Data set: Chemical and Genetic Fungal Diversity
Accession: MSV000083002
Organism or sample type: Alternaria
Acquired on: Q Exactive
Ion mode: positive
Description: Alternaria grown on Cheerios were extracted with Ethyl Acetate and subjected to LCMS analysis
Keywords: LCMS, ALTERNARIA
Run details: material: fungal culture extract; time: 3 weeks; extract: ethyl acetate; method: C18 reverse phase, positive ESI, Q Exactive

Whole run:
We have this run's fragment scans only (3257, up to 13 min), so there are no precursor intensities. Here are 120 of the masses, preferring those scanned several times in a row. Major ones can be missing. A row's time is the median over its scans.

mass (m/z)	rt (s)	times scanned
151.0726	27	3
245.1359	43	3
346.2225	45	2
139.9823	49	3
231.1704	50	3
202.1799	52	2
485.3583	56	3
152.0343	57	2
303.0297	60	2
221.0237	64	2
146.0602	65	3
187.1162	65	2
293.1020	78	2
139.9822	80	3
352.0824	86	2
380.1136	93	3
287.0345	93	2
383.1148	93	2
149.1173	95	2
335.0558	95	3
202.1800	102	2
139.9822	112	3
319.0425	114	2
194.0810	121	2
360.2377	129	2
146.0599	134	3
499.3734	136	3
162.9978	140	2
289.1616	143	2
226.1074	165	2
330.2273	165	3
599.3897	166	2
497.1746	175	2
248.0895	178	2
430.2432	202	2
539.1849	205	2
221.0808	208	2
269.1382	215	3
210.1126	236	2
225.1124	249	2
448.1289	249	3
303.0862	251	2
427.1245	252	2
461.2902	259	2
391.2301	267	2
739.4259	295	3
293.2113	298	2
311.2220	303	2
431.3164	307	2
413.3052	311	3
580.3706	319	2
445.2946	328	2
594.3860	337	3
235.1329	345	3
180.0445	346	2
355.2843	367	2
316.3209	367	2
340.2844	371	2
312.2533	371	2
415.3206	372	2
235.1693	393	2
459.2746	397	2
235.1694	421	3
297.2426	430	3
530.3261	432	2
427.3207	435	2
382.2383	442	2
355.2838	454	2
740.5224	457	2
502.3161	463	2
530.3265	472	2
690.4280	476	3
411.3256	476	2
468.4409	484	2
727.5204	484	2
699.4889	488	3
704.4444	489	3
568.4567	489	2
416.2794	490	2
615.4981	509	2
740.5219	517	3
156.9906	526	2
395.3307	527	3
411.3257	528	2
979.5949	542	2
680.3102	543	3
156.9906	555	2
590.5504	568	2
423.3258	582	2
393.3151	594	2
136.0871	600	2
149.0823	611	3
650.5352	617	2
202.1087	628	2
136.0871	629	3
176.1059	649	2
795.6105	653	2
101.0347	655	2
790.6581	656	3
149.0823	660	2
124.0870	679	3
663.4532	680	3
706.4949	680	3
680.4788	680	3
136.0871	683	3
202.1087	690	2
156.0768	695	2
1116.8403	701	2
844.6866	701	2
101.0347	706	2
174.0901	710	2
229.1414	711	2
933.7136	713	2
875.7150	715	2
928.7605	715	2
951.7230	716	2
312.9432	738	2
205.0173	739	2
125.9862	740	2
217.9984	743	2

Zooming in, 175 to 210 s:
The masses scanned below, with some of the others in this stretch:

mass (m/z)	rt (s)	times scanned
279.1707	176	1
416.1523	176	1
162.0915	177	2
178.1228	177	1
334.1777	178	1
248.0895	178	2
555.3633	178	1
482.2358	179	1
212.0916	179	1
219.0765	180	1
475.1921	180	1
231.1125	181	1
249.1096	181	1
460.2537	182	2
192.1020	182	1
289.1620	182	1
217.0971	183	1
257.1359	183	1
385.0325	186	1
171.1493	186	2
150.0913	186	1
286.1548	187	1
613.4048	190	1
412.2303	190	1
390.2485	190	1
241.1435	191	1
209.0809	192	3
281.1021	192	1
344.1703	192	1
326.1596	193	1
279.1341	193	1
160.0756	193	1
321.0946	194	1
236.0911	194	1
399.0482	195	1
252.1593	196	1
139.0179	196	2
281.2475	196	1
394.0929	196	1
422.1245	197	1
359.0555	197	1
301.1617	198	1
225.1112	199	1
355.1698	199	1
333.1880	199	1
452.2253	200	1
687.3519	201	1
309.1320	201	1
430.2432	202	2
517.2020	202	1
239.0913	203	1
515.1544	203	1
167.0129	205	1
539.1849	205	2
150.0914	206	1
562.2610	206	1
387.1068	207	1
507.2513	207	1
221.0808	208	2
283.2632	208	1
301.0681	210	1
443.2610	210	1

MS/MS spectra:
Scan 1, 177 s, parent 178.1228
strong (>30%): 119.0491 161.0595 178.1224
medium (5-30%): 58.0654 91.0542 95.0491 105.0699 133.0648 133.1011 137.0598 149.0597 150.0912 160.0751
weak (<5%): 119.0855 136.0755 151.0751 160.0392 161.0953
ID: Composition C11H16NO+; not identified further. Estimated probability 0.96.
Peaks: m/z 58.0654 C3H8N+ (loss of C8H8O) | m/z 91.0542 C7H7+ (loss of C4H9NO) | m/z 95.0491 C6H7O+ (loss of C5H9N) | m/z 105.0699 C8H9+ (loss of C3H7NO) | m/z 119.0491 C8H7O+ (loss of C3H9N) | m/z 119.0855 C9H11+ (loss of C2H5NO) | m/z 133.0648 C9H9O+ (loss of C2H7N) | m/z 133.1011 C10H13+ (loss of CH3NO) | m/z 136.0755 C8H10NO+ (loss of C3H6) | m/z 150.0912 C9H12NO+ (loss of C2H4) | m/z 161.0953 C11H13O+ (loss of NH3) | m/z 178.1224 C11H16NO+ precursor
Possible structures for C11H16NO [M]+ (probability): (2-formylphenyl)methyl-trimethylazanium, C[N+](C)(C)Cc1ccccc1C=O: 0.25 | trimethyl(phenacyl)azanium, C[N+](C)(C)CC(=O)c1ccccc1: 0.04 | (3-formylphenyl)methyl-trimethylazanium, C[N+](C)(C)Cc1cccc(C=O)c1: 0.03 | none of these: 0.68

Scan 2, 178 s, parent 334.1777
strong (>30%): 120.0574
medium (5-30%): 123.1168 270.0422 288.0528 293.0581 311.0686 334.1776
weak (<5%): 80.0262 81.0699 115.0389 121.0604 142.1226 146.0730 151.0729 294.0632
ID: Candidate ion formulas, none certain: C15H29NO5P+, score 0.25. Fragments with one fitting formula: 123.1168 C9H15+.

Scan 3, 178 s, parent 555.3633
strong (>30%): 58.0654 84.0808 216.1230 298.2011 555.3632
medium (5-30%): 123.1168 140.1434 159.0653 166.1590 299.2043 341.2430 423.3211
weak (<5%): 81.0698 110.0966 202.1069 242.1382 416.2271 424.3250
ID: C29H51N2O8+; most likely C29H50N2O8 as [M+H]+. No structure assigned. Estimated probability 0.90.
Peaks: m/z 58.0654 C3H8N+ | m/z 81.0698 C6H9+ | m/z 84.0808 C5H10N+ | m/z 110.0966 C7H12N+ | m/z 123.1168 C9H15+ | m/z 140.1434 C9H18N+ | m/z 159.0653 C7H11O4+ | m/z 166.1590 C11H20N+ | m/z 202.1069 C9H16NO4+ | m/z 216.1230 C10H18NO4+ | m/z 242.1382 C12H20NO4+ | m/z 298.2011 C16H28NO4+ | m/z 341.2430 C18H33N2O4+ | m/z 416.2271 C20H34NO8+ (loss of C9H17N) | m/z 423.3211 C24H43N2O4+ (loss of C5H8O4) | m/z 555.3632 C29H51N2O8+ precursor

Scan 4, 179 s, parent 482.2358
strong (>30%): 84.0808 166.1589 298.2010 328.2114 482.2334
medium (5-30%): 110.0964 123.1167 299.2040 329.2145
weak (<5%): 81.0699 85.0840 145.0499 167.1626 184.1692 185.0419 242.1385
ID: C22H37NNaO9+; most likely C22H37NO9 as [M+Na]+. No structure assigned. This ion alone may not settle the call. Estimated probability 0.78.
Peaks: m/z 84.0808 C5H10N+ | m/z 110.0964 C7H12N+ | m/z 123.1167 C9H15+ | m/z 166.1589 C11H20N+ | m/z 298.2010 C16H28NO4+ (loss of C6H9NaO5) | m/z 328.2114 C17H30NO5+ (loss of C5H7NaO4) | m/z 482.2334 C22H37NNaO9+ precursor

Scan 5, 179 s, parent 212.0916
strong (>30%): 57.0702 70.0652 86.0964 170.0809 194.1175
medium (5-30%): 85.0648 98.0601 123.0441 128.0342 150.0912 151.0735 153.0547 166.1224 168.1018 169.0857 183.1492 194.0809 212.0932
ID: C10H14NO4+; most likely C10H13NO4 as [M+H]+. No structure assigned. Estimated probability 0.85.
Peaks: m/z 57.0702 C4H9+ (loss of C6H5NO4) | m/z 70.0652 C4H8N+ (loss of C6H6O4) | m/z 85.0648 C5H9O+ (loss of C5H5NO3) | m/z 98.0601 C5H8NO+ (loss of C5H6O3) | m/z 123.0441 C7H7O2+ (loss of C3H7NO2) | m/z 128.0342 C5H6NO3+ (loss of C5H8O) | m/z 150.0912 C9H12NO+ (loss of CH2O3) | m/z 153.0547 C8H9O3+ (loss of C2H5NO) | m/z 168.1018 C9H14NO2+ (loss of CO2) | m/z 169.0857 C9H13O3+ (loss of HNCO) | m/z 170.0809 C8H12NO3+ (loss of C2H2O) | m/z 194.0809 C10H12NO3+ (loss of H2O) | m/z 212.0932 C10H14NO4+ precursor

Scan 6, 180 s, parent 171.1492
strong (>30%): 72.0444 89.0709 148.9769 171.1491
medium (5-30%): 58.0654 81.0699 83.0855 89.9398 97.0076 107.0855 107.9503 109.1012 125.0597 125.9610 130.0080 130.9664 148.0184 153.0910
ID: Tentative composition C9H19N2O+.

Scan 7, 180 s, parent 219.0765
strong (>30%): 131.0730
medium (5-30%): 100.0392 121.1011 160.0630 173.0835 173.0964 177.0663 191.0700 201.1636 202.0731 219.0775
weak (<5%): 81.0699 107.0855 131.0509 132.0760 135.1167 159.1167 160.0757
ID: C11H11N2O3+; most likely C11H10N2O3 as [M+H]+. No structure assigned. Estimated probability 0.80.
Peaks: m/z 100.0392 C4H6NO2+ (loss of C7H5NO) | m/z 107.0855 C8H11+ (loss of C3N2O3) | m/z 131.0730 C9H9N+• | m/z 160.0630 C9H8N2O+• | m/z 160.0757 C10H10NO+ (loss of CHNO2) | m/z 177.0663 C9H9N2O2+ (loss of C2H2O) | m/z 202.0731 C11H10N2O2+• | m/z 219.0775 C11H11N2O3+ precursor

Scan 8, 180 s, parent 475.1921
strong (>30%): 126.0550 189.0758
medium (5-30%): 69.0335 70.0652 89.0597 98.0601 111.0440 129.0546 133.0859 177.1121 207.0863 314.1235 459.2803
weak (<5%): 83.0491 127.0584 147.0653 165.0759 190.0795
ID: C20H31N2O11+; most likely C20H30N2O11 as [M+H]+. No structure assigned. This ion alone may not settle the call. Estimated probability 0.77.
Peaks: m/z 69.0335 C4H5O+ | m/z 70.0652 C4H8N+ | m/z 89.0597 C4H9O2+ | m/z 98.0601 C5H8NO+ | m/z 111.0440 C6H7O2+ | m/z 126.0550 C6H8NO2+ | m/z 129.0546 C6H9O3+ | m/z 133.0859 C6H13O3+ | m/z 147.0653 C6H11O4+ | m/z 177.1121 C8H17O4+ | m/z 189.0758 C8H13O5+ | m/z 207.0863 C8H15O6+ | m/z 314.1235 C14H20NO7+ (loss of C6H11NO4)

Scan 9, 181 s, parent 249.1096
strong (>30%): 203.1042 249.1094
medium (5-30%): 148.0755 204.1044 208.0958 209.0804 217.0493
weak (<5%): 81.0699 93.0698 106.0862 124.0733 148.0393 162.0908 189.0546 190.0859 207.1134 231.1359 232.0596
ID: C12H18NaO4+; most likely C12H18O4 as [M+Na]+. No structure assigned. This ion alone may not settle the call. Estimated probability 0.88.
Peaks: m/z 203.1042 C11H16NaO2+ (loss of CH2O2) | m/z 249.1094 C12H18NaO4+ precursor

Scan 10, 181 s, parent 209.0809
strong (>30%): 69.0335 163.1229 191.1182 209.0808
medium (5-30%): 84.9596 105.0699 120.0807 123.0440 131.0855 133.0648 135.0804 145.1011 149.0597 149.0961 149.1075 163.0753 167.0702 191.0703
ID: Composition C11H13O4+; not identified further.

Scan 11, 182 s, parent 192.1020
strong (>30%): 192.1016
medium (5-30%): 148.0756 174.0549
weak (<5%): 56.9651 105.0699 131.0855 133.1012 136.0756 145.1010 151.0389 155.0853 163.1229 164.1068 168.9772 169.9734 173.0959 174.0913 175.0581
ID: Composition C11H14NO2+; not identified further.

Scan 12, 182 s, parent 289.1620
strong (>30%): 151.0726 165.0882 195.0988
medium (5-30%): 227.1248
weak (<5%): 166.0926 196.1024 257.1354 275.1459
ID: [M+H]+ of C10H20N6O4; best candidate, uncertain: COCN(CO)c1nc(N)nc(N(COC)COC)n1. Estimated probability 0.50.
Peaks: m/z 195.0988 C7H11N6O+ | m/z 227.1248 C8H15N6O2+ (loss of C2H6O2) | m/z 257.1354 C9H17N6O3+ (loss of CH4O)
Possible structures for C10H20N6O4 [M+H]+ (probability): COCN(CO)c1nc(N)nc(N(COC)COC)n1: 0.50 | COCNc1nc(NCOC)nc(N(CO)COC)n1: 0.13 | none of these: 0.37

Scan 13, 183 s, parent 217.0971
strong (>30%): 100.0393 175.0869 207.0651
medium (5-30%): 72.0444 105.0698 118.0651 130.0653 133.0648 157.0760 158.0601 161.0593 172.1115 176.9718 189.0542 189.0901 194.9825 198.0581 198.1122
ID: [M+H]+ of C12H12N2O2; best candidate, uncertain: N-Acetyl-beta-oxotryptamine, CC(=O)NCC(=O)c1c[nH]c2ccccc12. Estimated probability 0.67. Class: Indoles and derivatives.
Peaks: m/z 72.0444 C3H6NO+ (loss of C9H7NO) | m/z 100.0393 C4H6NO2+ (loss of C8H7N) | m/z 105.0698 C8H9+ (loss of C4H4N2O2) | m/z 118.0651 C8H8N+ (loss of C4H5NO2) | m/z 130.0653 C9H8N+ (loss of C3H5NO2) | m/z 133.0648 C9H9O+ (loss of C3H4N2O) | m/z 157.0760 C10H9N2+ (loss of C2H4O2) | m/z 158.0601 C10H8NO+ (loss of C2H5NO) | m/z 161.0593 C10H9O2+ (loss of C2H4N2) | m/z 175.0869 C10H11N2O+ (loss of C2H2O)
Possible structures for C12H12N2O2 [M+H]+ (probability): N-Acetyl-beta-oxotryptamine, CC(=O)NCC(=O)c1c[nH]c2ccccc12: 0.67 | N-[(1S)-1-(1H-indol-3-yl)-2-oxoethyl]acetamide, CC(=O)NC(C=O)c1c[nH]c2ccccc12: 0.04 | none of these: 0.29

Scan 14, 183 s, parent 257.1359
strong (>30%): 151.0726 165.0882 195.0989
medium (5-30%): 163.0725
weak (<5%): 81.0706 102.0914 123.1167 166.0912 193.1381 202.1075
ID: Tentative composition C9H17N6O3+. Estimated probability 0.64.
Peaks: m/z 102.0914 C5H12NO+ (loss of C4H5N5O2) | m/z 163.0725 C6H7N6+ | m/z 165.0882 C6H9N6+ (loss of C3H8O3) | m/z 195.0989 C7H11N6O+ (loss of C2H6O2)
Possible structures for C9H16N6O3 [M+H]+ (probability): COCNc1nc(NCC=O)nc(NCOC)n1: 0.11 | N-[4,6-bis(methoxymethylamino)-1,3,5-triazin-2-yl]acetamide, COCNc1nc(NCOC)nc(NC(C)=O)n1: 0.05 | none of these: 0.84

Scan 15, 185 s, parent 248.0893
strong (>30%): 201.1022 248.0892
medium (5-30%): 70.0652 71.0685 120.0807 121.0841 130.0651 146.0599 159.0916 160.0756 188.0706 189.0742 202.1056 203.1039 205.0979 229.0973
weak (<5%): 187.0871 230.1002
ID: Tentative composition C11H15NNaO4+. This scan alone may not settle the call.

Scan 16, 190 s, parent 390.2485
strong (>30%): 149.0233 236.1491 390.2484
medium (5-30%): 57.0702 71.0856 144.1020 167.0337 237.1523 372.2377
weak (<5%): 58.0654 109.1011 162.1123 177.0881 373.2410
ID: Precursor loses H2O to 372.2377. Fragments with one fitting formula: 144.1020 C7H14NO2+, 71.0856 C5H11+, 57.0702 C4H9+.

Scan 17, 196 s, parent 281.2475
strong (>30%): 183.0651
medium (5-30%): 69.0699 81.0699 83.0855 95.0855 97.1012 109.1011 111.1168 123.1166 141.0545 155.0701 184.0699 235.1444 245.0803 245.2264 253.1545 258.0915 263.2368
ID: Tentative composition C18H33O2+. This scan alone may not settle the call. Much of the strong signal is not assigned to this ion.

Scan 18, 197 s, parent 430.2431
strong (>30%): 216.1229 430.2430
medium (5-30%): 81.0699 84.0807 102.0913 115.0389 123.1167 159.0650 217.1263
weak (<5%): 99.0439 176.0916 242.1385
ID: Likely COC(=O)CCC(=O)OCCN1C(C)(C)CC(OC(=O)CCC(=O)OC)CC1(C)C (C21H35NO8, [M+H]+). Estimated probability 0.78.
Peaks: m/z 81.0699 C6H9+ | m/z 84.0807 C5H10N+ tetrahydropyridinium (piperidine type) | m/z 102.0913 C5H12NO+ | m/z 115.0389 C5H7O3+ (piece *C(=O)CCC(=O)OC) | m/z 123.1167 C9H15+ | m/z 159.0650 C7H11O4+ (piece *CCOC(=O)CCC(=O)OC) | m/z 176.0916 C7H14NO4+ | m/z 216.1229 C10H18NO4+ | m/z 242.1385 C12H20NO4+ (loss of C9H16O4) | m/z 430.2430 C21H36NO8+ precursor
Possible structures for C21H35NO8 [M+H]+ (probability): COC(=O)CCC(=O)OCCN1C(C)(C)CC(OC(=O)CCC(=O)OC)CC1(C)C: 0.78 | none of these: 0.22

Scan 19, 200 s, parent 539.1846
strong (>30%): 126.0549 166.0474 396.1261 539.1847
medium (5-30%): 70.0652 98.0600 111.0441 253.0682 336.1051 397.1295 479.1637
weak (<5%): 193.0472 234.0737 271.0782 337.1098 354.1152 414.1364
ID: Tentative composition C22H32N2NaO12+. Estimated probability 0.69.
Peaks: m/z 70.0652 C4H8N+ | m/z 98.0600 C5H8NO+ | m/z 111.0441 C6H7O2+ | m/z 126.0549 C6H8NO2+ | m/z 166.0474 C6H9NNaO3+ | m/z 234.0737 C10H13NNaO4+ | m/z 253.0682 C10H14NaO6+ | m/z 336.1051 C14H19NNaO7+ | m/z 396.1261 C16H23NNaO9+ (loss of C6H9NO3) | m/z 479.1637 C20H28N2NaO10+ (loss of C2H4O2) | m/z 539.1847 C22H32N2NaO12+ precursor
Possible structures for C22H32N2O12 [M+Na]+ (probability): CC(=O)OC(COC(=O)CN1CCCC1=O)C(O)C(O)C(COC(=O)CN1CCCC1=O)OC(C)=O (in silico): 0.04 | CC(=O)OCC(OC(=O)CN1CCCC1=O)C(O)C(O)C(COC(C)=O)OC(=O)CN1CCCC1=O (in silico): 0.04 | CC(=O)OCC(OC(=O)C1CCCN1C=O)C(O)C(O)C(COC(C)=O)OC(=O)C1CCCN1C=O (in silico): 0.03 | none of these: 0.89

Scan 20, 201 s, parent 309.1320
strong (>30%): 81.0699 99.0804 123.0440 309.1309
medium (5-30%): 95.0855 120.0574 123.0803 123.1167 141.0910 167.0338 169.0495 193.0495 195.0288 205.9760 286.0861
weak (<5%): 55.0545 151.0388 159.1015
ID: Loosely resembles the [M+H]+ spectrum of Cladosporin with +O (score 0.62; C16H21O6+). Fragments with one fitting formula: 169.0495 C8H9O4+, 141.0910 C8H13O2+, 123.1167 C9H15+, 123.0803 C8H11O+, 123.0440 C7H7O2+, 99.0804 C6H11O+, 95.0855 C7H11+, 81.0699 C6H9+.

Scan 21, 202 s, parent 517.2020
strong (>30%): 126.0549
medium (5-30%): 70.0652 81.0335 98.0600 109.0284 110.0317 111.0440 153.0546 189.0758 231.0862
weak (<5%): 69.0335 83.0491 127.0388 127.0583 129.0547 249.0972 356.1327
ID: Candidate ion formulas, none certain: C22H33N2O12+, score 0.40. Fragments with one fitting formula: 153.0546 C8H9O3+, 126.0549 C6H8NO2+, 111.0440 C6H7O2+, 109.0284 C6H5O2+, 98.0600 C5H8NO+, 81.0335 C5H5O+, 70.0652 C4H8N+. Commonly read as 70.0652 (proline immonium), though other structures fit.

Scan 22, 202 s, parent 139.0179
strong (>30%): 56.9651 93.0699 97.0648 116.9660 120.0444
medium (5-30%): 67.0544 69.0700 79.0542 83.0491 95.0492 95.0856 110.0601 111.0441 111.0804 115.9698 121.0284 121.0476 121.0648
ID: Unassigned.

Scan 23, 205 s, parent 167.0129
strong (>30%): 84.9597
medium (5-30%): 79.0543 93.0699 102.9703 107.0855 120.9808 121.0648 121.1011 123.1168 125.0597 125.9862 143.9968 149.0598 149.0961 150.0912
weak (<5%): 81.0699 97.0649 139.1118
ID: Reads as calcium adduct ion (CaC5H7N2O2+). Estimated probability 0.54.

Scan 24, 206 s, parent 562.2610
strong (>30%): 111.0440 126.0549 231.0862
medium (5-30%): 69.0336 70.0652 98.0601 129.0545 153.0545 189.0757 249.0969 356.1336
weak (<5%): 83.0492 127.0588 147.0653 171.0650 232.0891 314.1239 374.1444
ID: Candidate ion formulas, none certain: C24H40N3O12+, score 0.89. If right, neutral C24H39N3O12, [M+H]+. Assuming C24H40N3O12+: fragments: 374.1444 C16H24NO9+, 356.1336 C16H22NO8+, 314.1239 C14H20NO7+, 249.0969 C10H17O7+, 231.0862 C10H15O6+, 189.0757 C8H13O5+, 171.0650 C8H11O4+, 153.0545 C8H9O3+, 129.0545 C6H9O3+, 126.0549 C6H8NO2+, 111.0440 C6H7O2+, 98.0601 C5H8NO+, 83.0492 C5H7O+, 70.0652 C4H8N+, 69.0336 C4H5O+.

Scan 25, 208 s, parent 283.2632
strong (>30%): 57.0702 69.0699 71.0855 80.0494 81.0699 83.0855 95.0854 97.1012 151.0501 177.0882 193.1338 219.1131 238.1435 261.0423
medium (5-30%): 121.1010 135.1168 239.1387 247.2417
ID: Precursor loses 2 H2O to 247.2417. Fragments with one fitting formula: 97.1012 C7H13+, 95.0854 C7H11+, 83.0855 C6H11+, 81.0699 C6H9+, 80.0494 C5H6N+, 71.0855 C5H11+, 69.0699 C5H9+, 57.0702 C4H9+.

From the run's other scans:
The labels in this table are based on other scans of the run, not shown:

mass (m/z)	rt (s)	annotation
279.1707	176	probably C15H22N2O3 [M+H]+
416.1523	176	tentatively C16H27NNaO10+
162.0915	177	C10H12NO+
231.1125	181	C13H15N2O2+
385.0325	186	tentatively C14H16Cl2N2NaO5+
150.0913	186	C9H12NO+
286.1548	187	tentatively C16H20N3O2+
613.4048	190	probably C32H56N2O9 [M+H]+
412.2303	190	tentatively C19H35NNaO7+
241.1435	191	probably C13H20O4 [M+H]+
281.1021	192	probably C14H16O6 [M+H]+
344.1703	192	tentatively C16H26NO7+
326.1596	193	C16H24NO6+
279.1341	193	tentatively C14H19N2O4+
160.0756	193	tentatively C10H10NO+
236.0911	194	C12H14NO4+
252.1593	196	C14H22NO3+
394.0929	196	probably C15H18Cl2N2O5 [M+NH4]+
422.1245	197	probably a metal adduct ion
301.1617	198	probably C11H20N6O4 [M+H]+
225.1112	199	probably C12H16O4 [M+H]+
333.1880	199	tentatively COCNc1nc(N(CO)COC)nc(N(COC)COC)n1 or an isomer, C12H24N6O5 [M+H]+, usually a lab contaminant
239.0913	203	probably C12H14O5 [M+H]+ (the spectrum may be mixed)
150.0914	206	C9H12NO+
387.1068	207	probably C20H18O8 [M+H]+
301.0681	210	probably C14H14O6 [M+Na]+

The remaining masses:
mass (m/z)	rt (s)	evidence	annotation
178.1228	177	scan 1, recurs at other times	C11H16NO+ (perhaps background, or a peak's tail)
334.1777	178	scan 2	unknown
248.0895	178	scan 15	tentatively C11H15NNaO4+
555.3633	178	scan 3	probably C29H50N2O8 [M+H]+
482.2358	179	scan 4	probably C22H37NO9 [M+Na]+
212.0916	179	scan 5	probably C10H13NO4 [M+H]+
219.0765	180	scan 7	probably C11H10N2O3 [M+H]+
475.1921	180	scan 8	probably C20H30N2O11 [M+H]+
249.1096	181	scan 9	probably C12H18O4 [M+Na]+
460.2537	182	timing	probably [M+H]+ of the molecule that gives 482.2358 (C22H37NO9)
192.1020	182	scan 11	probably C11H14NO2+
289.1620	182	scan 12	tentatively COCN(CO)c1nc(N)nc(N(COC)COC)n1, C10H20N6O4 [M+H]+, usually a lab contaminant
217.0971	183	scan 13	tentatively N-Acetyl-beta-oxotryptamine, C12H12N2O2 [M+H]+
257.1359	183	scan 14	tentatively C9H17N6O3+
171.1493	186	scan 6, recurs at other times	tentatively C9H19N2O+ (perhaps background, or a peak's tail)
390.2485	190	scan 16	unknown
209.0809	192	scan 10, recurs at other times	probably C11H13O4+ (perhaps background, or a peak's tail)
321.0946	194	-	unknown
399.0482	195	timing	probably [M+Na]+ of the molecule that gives 394.0929 (C15H18Cl2N2O5)
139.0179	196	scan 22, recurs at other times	unknown (perhaps background, or a peak's tail)
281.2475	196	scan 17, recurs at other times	tentatively C18H33O2+ (the spectrum may be mixed) (perhaps background, or a peak's tail)
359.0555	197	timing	probably [M+H-H2O]+ of the molecule that gives 394.0929 (C15H18Cl2N2O5)
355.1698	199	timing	probably [M+Na]+ of the molecule that gives 333.1880 (tentatively COCNc1nc(N(CO)COC)nc(N(COC)COC)n1 or an isomer), usually a lab contaminant
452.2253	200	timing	probably [M+Na]+ of the molecule that gives 430.2432 (C21H35NO8), usually a lab contaminant
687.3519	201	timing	probably [2M+Na]+ of the molecule that gives 333.1880 (tentatively COCNc1nc(N(CO)COC)nc(N(COC)COC)n1 or an isomer), usually a lab contaminant
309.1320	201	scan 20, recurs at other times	unknown (perhaps background, or a peak's tail)
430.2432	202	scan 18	likely COC(=O)CCC(=O)OCCN1C(C)(C)CC(OC(=O)CCC(=O)OC)CC1(C)C, C21H35NO8 [M+H]+, usually a lab contaminant
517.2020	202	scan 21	unknown
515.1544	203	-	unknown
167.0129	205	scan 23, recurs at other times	probably a calcium adduct ion (perhaps background, or a peak's tail)
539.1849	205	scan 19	tentatively C22H32N2NaO12+
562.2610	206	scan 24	unknown
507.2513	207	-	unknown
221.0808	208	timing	probably [M+H-H2O]+ of the molecule that gives 239.0913 (C12H14O5)
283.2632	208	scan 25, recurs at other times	unknown (perhaps background, or a peak's tail)
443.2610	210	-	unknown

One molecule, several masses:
- At 179 s, 2 masses probably come from one molecule, C22H37NO9: 482.2358 [M+Na]+ and 460.2537 [M+H]+.
- At 196 s, 3 masses probably come from one molecule, C15H18Cl2N2O5: 394.0929 [M+NH4]+, 399.0482 [M+Na]+ and 359.0555 [M+H-H2O]+.
- At 199 s, 3 masses probably come from one molecule, tentatively COCNc1nc(N(CO)COC)nc(N(COC)COC)n1 or an isomer (C12H24N6O5), usually a lab contaminant: 333.1880 [M+H]+, 355.1698 [M+Na]+ and 687.3519 [2M+Na]+.
- At 202 s, 2 masses probably come from one molecule, likely COC(=O)CCC(=O)OCCN1C(C)(C)CC(OC(=O)CCC(=O)OC)CC1(C)C (C21H35NO8), usually a lab contaminant: 430.2432 [M+H]+ and 452.2253 [M+Na]+.
- At 203 s, 2 masses probably come from one molecule, C12H14O5: 239.0913 [M+H]+ and 221.0808 [M+H-H2O]+.